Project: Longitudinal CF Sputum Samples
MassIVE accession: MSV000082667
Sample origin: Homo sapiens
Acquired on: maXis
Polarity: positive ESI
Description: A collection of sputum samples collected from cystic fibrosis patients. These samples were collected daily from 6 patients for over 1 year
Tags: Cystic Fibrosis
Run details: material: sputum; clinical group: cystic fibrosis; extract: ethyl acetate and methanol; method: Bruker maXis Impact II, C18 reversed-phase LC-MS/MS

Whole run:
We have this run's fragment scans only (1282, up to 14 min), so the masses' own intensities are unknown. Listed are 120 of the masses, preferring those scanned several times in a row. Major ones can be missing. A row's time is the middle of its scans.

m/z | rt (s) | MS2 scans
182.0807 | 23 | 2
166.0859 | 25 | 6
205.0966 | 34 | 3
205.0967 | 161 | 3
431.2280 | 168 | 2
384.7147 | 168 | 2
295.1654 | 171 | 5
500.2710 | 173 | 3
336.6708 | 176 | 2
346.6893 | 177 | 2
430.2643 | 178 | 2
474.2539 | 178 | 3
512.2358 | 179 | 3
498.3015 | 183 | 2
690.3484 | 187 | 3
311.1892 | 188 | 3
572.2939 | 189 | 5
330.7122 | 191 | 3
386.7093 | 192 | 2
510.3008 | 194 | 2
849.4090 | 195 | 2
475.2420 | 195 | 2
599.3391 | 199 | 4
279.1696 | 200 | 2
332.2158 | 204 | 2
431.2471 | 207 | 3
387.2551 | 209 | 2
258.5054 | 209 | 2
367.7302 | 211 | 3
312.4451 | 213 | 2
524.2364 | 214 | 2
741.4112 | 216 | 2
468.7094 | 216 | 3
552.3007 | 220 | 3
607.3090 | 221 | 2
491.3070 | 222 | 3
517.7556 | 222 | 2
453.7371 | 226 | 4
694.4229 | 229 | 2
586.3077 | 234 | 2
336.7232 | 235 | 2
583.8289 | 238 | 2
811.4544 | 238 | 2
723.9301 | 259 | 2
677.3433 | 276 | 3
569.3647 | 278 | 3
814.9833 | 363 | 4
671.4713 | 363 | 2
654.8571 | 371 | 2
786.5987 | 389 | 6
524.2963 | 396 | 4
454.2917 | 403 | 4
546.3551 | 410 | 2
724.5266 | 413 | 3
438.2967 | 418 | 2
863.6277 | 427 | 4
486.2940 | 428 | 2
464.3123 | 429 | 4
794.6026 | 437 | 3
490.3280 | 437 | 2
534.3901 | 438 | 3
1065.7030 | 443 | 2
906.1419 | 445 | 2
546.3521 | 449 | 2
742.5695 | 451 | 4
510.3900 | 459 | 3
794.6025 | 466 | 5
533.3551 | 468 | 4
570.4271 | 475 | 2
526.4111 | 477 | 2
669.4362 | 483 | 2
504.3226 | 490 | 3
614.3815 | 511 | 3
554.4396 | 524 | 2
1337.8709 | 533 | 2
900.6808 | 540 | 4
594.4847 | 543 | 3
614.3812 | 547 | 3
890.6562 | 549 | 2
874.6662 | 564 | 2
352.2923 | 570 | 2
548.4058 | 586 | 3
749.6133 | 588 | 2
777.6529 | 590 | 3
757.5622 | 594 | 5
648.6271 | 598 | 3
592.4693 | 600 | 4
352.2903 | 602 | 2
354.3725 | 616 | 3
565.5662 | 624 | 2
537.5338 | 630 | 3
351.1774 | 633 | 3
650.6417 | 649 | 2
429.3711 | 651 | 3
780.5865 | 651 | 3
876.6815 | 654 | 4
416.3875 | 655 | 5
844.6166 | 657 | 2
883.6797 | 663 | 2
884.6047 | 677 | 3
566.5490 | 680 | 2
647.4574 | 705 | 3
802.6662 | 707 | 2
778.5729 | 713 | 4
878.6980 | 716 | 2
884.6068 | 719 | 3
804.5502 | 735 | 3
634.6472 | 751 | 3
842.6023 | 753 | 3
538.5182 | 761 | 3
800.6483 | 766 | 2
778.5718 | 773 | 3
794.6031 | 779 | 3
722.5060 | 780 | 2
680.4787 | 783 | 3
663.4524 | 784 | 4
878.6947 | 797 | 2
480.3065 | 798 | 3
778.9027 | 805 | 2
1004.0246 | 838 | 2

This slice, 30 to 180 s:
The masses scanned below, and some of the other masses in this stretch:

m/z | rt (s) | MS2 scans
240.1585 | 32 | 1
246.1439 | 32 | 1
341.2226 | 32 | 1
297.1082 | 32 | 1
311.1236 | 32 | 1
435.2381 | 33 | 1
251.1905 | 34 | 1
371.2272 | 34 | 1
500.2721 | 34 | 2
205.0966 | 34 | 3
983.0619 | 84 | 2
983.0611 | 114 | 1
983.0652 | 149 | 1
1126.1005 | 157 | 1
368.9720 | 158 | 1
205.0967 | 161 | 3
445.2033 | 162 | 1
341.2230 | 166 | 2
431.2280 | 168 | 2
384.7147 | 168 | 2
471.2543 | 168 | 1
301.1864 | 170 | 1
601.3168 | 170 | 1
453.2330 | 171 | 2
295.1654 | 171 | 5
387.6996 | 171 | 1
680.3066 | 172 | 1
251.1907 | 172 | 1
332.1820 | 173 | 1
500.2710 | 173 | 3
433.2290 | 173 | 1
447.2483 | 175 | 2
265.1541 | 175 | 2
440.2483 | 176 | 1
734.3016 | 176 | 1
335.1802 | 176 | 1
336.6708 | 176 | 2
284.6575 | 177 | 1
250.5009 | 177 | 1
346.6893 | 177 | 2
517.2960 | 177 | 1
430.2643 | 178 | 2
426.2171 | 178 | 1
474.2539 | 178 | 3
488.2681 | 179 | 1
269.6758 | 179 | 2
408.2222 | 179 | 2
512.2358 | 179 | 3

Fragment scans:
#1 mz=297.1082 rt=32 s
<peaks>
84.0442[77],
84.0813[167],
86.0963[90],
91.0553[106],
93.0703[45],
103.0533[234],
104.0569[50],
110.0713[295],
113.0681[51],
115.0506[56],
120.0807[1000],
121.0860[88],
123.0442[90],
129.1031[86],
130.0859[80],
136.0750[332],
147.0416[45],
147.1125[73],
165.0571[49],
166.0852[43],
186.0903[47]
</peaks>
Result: Low-mass fragments fit 123.0442 C7H7O2+, 120.0807 C8H10N+, 110.0713 C5H8N3+, 86.0963 C5H12N+, 84.0813 C5H10N+.

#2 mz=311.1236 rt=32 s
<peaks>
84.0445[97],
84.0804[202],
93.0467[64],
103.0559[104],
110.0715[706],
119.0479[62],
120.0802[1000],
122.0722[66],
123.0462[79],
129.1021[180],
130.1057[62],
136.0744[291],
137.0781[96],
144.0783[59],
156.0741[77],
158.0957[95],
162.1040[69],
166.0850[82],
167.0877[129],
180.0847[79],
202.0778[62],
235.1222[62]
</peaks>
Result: Ion formula probably C14H19N2O6+. The call may need more than this one scan. Confidence 0.62.
Possible structures for C14H18N2O6 [M+H]+ (probability):
- tyrosylglutamic acid, NC(Cc1ccc(O)cc1)C(=O)NC(CCC(=O)O)C(=O)O: 0.21
- Glutamyltyrosine, NC(CCC(=O)NC(Cc1ccc(O)cc1)C(=O)O)C(=O)O: 0.07
- alpha-Glutamyl-Tyrosine, NC(CCC(=O)O)C(=O)NC(Cc1ccc(O)cc1)C(=O)O: 0.03
- none of these: 0.69

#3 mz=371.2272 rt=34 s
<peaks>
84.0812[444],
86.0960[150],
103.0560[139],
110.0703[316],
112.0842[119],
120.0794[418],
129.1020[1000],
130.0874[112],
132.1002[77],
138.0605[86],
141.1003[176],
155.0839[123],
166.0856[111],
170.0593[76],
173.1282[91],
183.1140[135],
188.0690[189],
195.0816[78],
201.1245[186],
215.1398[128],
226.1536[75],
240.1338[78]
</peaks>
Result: Ion formula probably C17H31N4O5+. The call may need more than this one scan. Confidence 0.58.

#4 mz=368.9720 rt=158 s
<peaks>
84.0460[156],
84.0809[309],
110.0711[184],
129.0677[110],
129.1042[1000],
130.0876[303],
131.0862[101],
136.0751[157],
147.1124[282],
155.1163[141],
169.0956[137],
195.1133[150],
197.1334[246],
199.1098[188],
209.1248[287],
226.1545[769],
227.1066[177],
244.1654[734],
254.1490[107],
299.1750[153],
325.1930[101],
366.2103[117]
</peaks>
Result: Low-mass fragments fit 147.1124 C6H15N2O2+, 110.0711 C5H8N3+, 84.0809 C5H10N+.

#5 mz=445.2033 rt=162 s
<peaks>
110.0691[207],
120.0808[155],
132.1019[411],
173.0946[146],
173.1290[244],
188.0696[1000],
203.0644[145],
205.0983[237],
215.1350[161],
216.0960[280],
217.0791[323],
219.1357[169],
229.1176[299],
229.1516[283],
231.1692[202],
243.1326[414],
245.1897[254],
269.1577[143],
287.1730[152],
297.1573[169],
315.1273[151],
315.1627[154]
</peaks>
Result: Low-mass fragments fit 132.1019 C6H14NO2+, 120.0808 C8H10N+.

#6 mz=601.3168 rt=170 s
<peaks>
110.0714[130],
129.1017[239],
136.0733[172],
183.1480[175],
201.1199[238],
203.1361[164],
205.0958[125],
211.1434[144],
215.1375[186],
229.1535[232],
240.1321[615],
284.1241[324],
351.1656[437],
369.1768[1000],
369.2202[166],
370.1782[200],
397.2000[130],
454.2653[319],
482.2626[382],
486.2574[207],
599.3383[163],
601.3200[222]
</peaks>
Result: Low-mass fragments fit 110.0714 C5H8N3+.

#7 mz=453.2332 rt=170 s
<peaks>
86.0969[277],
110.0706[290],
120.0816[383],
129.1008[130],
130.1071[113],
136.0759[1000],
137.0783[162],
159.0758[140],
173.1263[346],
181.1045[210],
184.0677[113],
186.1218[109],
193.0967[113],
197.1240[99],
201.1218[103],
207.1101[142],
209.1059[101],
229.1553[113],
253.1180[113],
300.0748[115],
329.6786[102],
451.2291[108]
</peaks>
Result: Assigned product ions: 136.0759 C8H10NO+, 120.0816 C8H10N+, 110.0706 C5H8N3+, 86.0969 C5H12N+. Likely formula C21H32N4O7 ([M+H]+, ion C21H33N4O7+). Confidence 0.78. Likely class: Polypeptides.
Possible structures for C21H32N4O7 [M+H]+ (probability):
- CC(C)CC(NC(=O)C(N)CO)C(=O)NC(Cc1ccc(O)cc1)C(=O)NC(C)C(=O)O: 0.21
- none of these: 0.79

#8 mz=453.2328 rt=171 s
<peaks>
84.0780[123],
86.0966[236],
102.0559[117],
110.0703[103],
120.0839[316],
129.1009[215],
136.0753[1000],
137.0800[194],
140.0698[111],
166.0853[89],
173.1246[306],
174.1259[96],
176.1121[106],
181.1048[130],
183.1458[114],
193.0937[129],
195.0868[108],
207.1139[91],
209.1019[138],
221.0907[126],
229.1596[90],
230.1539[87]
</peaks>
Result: Ion formula probably C21H33N4O7+. Confidence 0.57.
Possible structures for C21H32N4O7 [M+H]+ (probability):
- CC(C)CC(NC(=O)C(N)CO)C(=O)NC(Cc1ccc(O)cc1)C(=O)NC(C)C(=O)O: 0.15
- none of these: 0.85

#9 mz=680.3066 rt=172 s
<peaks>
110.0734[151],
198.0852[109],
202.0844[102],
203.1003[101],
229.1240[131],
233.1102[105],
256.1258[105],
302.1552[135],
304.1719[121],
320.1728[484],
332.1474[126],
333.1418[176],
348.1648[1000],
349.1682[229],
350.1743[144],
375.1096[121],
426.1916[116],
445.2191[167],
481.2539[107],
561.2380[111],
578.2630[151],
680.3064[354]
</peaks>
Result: Unknown.

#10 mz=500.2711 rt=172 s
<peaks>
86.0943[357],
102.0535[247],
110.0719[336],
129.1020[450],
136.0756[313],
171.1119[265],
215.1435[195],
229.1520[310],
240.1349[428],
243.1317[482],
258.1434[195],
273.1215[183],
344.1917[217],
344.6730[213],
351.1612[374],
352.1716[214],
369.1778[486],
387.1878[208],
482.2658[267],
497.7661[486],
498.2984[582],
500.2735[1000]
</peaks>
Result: Ion formula probably C22H38N5O8+. Confidence 0.90. Likely class: Polypeptides. This scan alone may not settle the call.

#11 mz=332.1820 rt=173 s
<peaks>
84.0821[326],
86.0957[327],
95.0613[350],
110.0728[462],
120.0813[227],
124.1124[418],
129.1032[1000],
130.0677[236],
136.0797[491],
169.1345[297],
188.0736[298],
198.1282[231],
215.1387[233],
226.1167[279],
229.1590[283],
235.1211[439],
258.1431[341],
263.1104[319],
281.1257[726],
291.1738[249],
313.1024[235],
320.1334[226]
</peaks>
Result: Precursor loses C8H13NO5 to 129.1032. Low-mass fragments fit 124.1124 C8H14N+, 86.0957 C5H12N+.

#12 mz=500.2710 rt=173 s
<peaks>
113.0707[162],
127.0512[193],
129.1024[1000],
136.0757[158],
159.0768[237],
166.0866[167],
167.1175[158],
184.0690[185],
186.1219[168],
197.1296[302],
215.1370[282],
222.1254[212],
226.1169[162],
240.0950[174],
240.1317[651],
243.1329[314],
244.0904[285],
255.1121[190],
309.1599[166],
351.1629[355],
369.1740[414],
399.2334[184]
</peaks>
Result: Ion formula probably C22H38N5O8+. Confidence 0.89. Likely class: Polypeptides. This scan alone may not settle the call.

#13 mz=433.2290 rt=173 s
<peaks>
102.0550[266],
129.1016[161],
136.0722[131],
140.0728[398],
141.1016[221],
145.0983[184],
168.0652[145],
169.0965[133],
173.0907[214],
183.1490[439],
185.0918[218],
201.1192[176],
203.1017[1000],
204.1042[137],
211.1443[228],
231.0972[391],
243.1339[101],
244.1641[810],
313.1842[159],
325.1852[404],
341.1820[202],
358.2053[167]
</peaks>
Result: Assigned product ions: 325.1852 C14H29O8+, 231.0972 C9H15N2O5+, 203.1017 C8H15N2O4+, 183.1490 C10H19N2O+. Ion formula probably C18H33N4O8+. Confidence 0.57.

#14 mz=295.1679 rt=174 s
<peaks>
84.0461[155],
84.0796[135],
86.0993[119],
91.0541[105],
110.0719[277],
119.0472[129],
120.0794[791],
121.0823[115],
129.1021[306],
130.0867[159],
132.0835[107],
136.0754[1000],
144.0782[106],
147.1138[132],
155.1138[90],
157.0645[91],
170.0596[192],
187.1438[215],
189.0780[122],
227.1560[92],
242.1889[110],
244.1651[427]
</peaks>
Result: Low-mass fragments fit 130.0867 C6H12NO2+, 129.1021 C6H13N2O+, 91.0541 C7H7+.

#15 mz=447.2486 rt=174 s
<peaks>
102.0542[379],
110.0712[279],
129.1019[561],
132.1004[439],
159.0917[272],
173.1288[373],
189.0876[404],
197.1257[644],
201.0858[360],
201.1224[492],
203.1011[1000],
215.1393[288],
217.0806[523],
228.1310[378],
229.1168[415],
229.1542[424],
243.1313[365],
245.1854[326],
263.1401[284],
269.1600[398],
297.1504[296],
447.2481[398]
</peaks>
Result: Low-mass fragments fit 173.1288 C8H17N2O2+, 159.0917 C10H11N2+, 129.1019 C6H13N2O+, 110.0712 C5H8N3+.

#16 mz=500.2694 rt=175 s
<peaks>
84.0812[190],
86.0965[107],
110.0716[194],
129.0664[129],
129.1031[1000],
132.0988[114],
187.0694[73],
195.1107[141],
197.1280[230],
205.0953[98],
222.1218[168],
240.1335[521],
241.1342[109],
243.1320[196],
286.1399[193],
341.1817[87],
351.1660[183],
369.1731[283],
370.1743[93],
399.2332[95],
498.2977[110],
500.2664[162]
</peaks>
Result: Ion formula probably C22H38N5O8+. This scan alone may not settle the call. Confidence 0.68.

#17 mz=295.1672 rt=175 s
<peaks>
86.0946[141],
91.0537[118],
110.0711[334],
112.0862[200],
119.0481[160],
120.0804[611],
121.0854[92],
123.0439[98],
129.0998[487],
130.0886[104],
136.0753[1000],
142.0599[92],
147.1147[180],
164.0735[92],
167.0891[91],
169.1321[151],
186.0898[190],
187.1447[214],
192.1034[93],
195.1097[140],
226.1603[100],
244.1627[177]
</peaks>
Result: Low-mass fragments fit 123.0439 C7H7O2+, 120.0804 C8H10N+, 112.0862 C5H10N3+, 110.0711 C5H8N3+, 91.0537 C7H7+.

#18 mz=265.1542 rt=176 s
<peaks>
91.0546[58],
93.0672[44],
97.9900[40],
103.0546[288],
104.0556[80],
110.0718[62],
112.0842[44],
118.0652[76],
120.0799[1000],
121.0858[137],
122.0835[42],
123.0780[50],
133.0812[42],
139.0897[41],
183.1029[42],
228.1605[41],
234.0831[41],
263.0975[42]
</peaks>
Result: Peaks explained: 120.0799 C8H10N+, 118.0652 C8H8N+, 103.0546 C8H7+. [M+H]+ of C14H20N2O3; a weak lead is Phenylalanylvaline, CC(C)C(NC(=O)C(N)Cc1ccccc1)C(=O)O or something close to it. Confidence 0.51. Likely class: Carboxylic acids and derivatives.

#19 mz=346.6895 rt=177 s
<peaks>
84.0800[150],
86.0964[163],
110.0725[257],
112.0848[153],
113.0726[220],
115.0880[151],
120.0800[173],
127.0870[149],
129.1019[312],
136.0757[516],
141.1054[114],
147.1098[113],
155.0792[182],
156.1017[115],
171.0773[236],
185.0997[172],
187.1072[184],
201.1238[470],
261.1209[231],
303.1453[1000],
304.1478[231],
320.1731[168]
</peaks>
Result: Low-mass fragments fit 136.0757 C8H10NO+, 129.1019 C6H13N2O+, 127.0870 C6H11N2O+, 86.0964 C5H12N+.

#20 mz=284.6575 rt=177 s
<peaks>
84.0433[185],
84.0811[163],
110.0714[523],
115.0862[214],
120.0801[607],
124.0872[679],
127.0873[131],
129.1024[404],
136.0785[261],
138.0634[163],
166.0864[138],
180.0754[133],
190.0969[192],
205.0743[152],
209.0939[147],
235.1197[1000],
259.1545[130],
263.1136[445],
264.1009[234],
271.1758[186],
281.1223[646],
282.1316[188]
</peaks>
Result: Low-mass fragments fit 84.0811 C5H10N+.

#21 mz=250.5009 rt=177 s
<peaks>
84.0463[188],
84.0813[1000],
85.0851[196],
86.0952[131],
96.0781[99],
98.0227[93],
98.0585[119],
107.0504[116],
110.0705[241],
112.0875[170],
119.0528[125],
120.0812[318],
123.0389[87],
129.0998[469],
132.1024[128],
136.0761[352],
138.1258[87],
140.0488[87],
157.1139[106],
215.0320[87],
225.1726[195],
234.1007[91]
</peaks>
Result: No confident match or formula.

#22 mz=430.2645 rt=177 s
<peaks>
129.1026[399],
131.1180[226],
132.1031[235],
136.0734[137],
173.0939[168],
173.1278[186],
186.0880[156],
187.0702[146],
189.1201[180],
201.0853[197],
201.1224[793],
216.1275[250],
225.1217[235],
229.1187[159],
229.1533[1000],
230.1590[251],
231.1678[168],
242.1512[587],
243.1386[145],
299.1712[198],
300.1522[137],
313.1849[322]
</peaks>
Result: Likely formula C19H35N5O6 ([M+H]+, ion C19H36N5O6+). Confidence 0.89. Likely class: Carboxylic acids and derivatives. This scan alone may not settle the call.
Possible structures for C19H35N5O6 [M+H]+ (probability):
- CC(C)CC(N)C(=O)NC(CCC(N)=O)C(=O)NC(C)C(=O)NC(C(=O)O)C(C)C: 0.19
- CCC(C)C(N)C(=O)NC(CCC(N)=O)C(=O)NC(C)C(=O)NC(C(=O)O)C(C)C (in silico): 0.12
- none of these: 0.69

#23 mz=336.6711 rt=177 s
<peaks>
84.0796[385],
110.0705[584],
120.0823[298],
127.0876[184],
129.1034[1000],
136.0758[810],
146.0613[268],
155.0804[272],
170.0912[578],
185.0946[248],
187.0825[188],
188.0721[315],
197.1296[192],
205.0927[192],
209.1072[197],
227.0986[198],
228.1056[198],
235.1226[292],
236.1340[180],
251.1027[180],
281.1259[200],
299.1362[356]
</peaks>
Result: Low-mass fragments fit 136.0758 C8H10NO+, 110.0705 C5H8N3+.

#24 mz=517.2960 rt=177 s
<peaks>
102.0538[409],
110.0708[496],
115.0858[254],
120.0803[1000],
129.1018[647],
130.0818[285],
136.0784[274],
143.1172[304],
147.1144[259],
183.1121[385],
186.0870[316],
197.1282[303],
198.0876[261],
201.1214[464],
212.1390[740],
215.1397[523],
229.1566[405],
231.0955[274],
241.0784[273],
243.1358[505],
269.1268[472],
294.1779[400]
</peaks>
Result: Low-mass fragments fit 129.1018 C6H13N2O+, 120.0803 C8H10N+, 110.0708 C5H8N3+.

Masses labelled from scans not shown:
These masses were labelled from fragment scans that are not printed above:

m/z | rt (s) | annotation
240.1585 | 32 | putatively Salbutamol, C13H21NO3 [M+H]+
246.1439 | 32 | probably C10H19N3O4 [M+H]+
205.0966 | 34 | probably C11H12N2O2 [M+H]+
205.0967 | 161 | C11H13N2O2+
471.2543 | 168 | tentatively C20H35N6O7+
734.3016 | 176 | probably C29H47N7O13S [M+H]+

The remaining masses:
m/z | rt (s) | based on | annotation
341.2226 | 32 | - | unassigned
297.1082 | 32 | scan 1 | unassigned
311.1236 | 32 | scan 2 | tentatively C14H19N2O6+
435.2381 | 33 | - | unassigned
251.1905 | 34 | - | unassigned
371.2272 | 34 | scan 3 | tentatively C17H31N4O5+
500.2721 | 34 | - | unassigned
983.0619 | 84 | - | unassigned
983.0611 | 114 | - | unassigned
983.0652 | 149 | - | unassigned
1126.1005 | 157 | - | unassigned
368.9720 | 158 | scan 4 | unassigned
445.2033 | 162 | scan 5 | unassigned
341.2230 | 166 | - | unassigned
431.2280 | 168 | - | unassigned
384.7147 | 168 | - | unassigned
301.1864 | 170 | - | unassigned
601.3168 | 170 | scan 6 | unassigned
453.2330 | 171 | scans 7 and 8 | probably C21H32N4O7 [M+H]+
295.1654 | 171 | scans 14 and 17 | unassigned
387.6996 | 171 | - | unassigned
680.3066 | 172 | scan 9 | unassigned
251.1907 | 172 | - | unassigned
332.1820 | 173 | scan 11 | unassigned
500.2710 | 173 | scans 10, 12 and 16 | tentatively C22H38N5O8+
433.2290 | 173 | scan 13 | tentatively C18H33N4O8+
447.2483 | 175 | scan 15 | unassigned
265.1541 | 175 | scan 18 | tentatively Phenylalanylvaline or an isomer, C14H20N2O3 [M+H]+
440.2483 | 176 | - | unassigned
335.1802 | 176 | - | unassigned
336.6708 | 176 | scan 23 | unassigned
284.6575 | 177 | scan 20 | unassigned
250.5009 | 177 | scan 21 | unassigned
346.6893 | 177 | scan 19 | unassigned
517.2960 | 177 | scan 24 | unassigned
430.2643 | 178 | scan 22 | probably C19H35N5O6 [M+H]+
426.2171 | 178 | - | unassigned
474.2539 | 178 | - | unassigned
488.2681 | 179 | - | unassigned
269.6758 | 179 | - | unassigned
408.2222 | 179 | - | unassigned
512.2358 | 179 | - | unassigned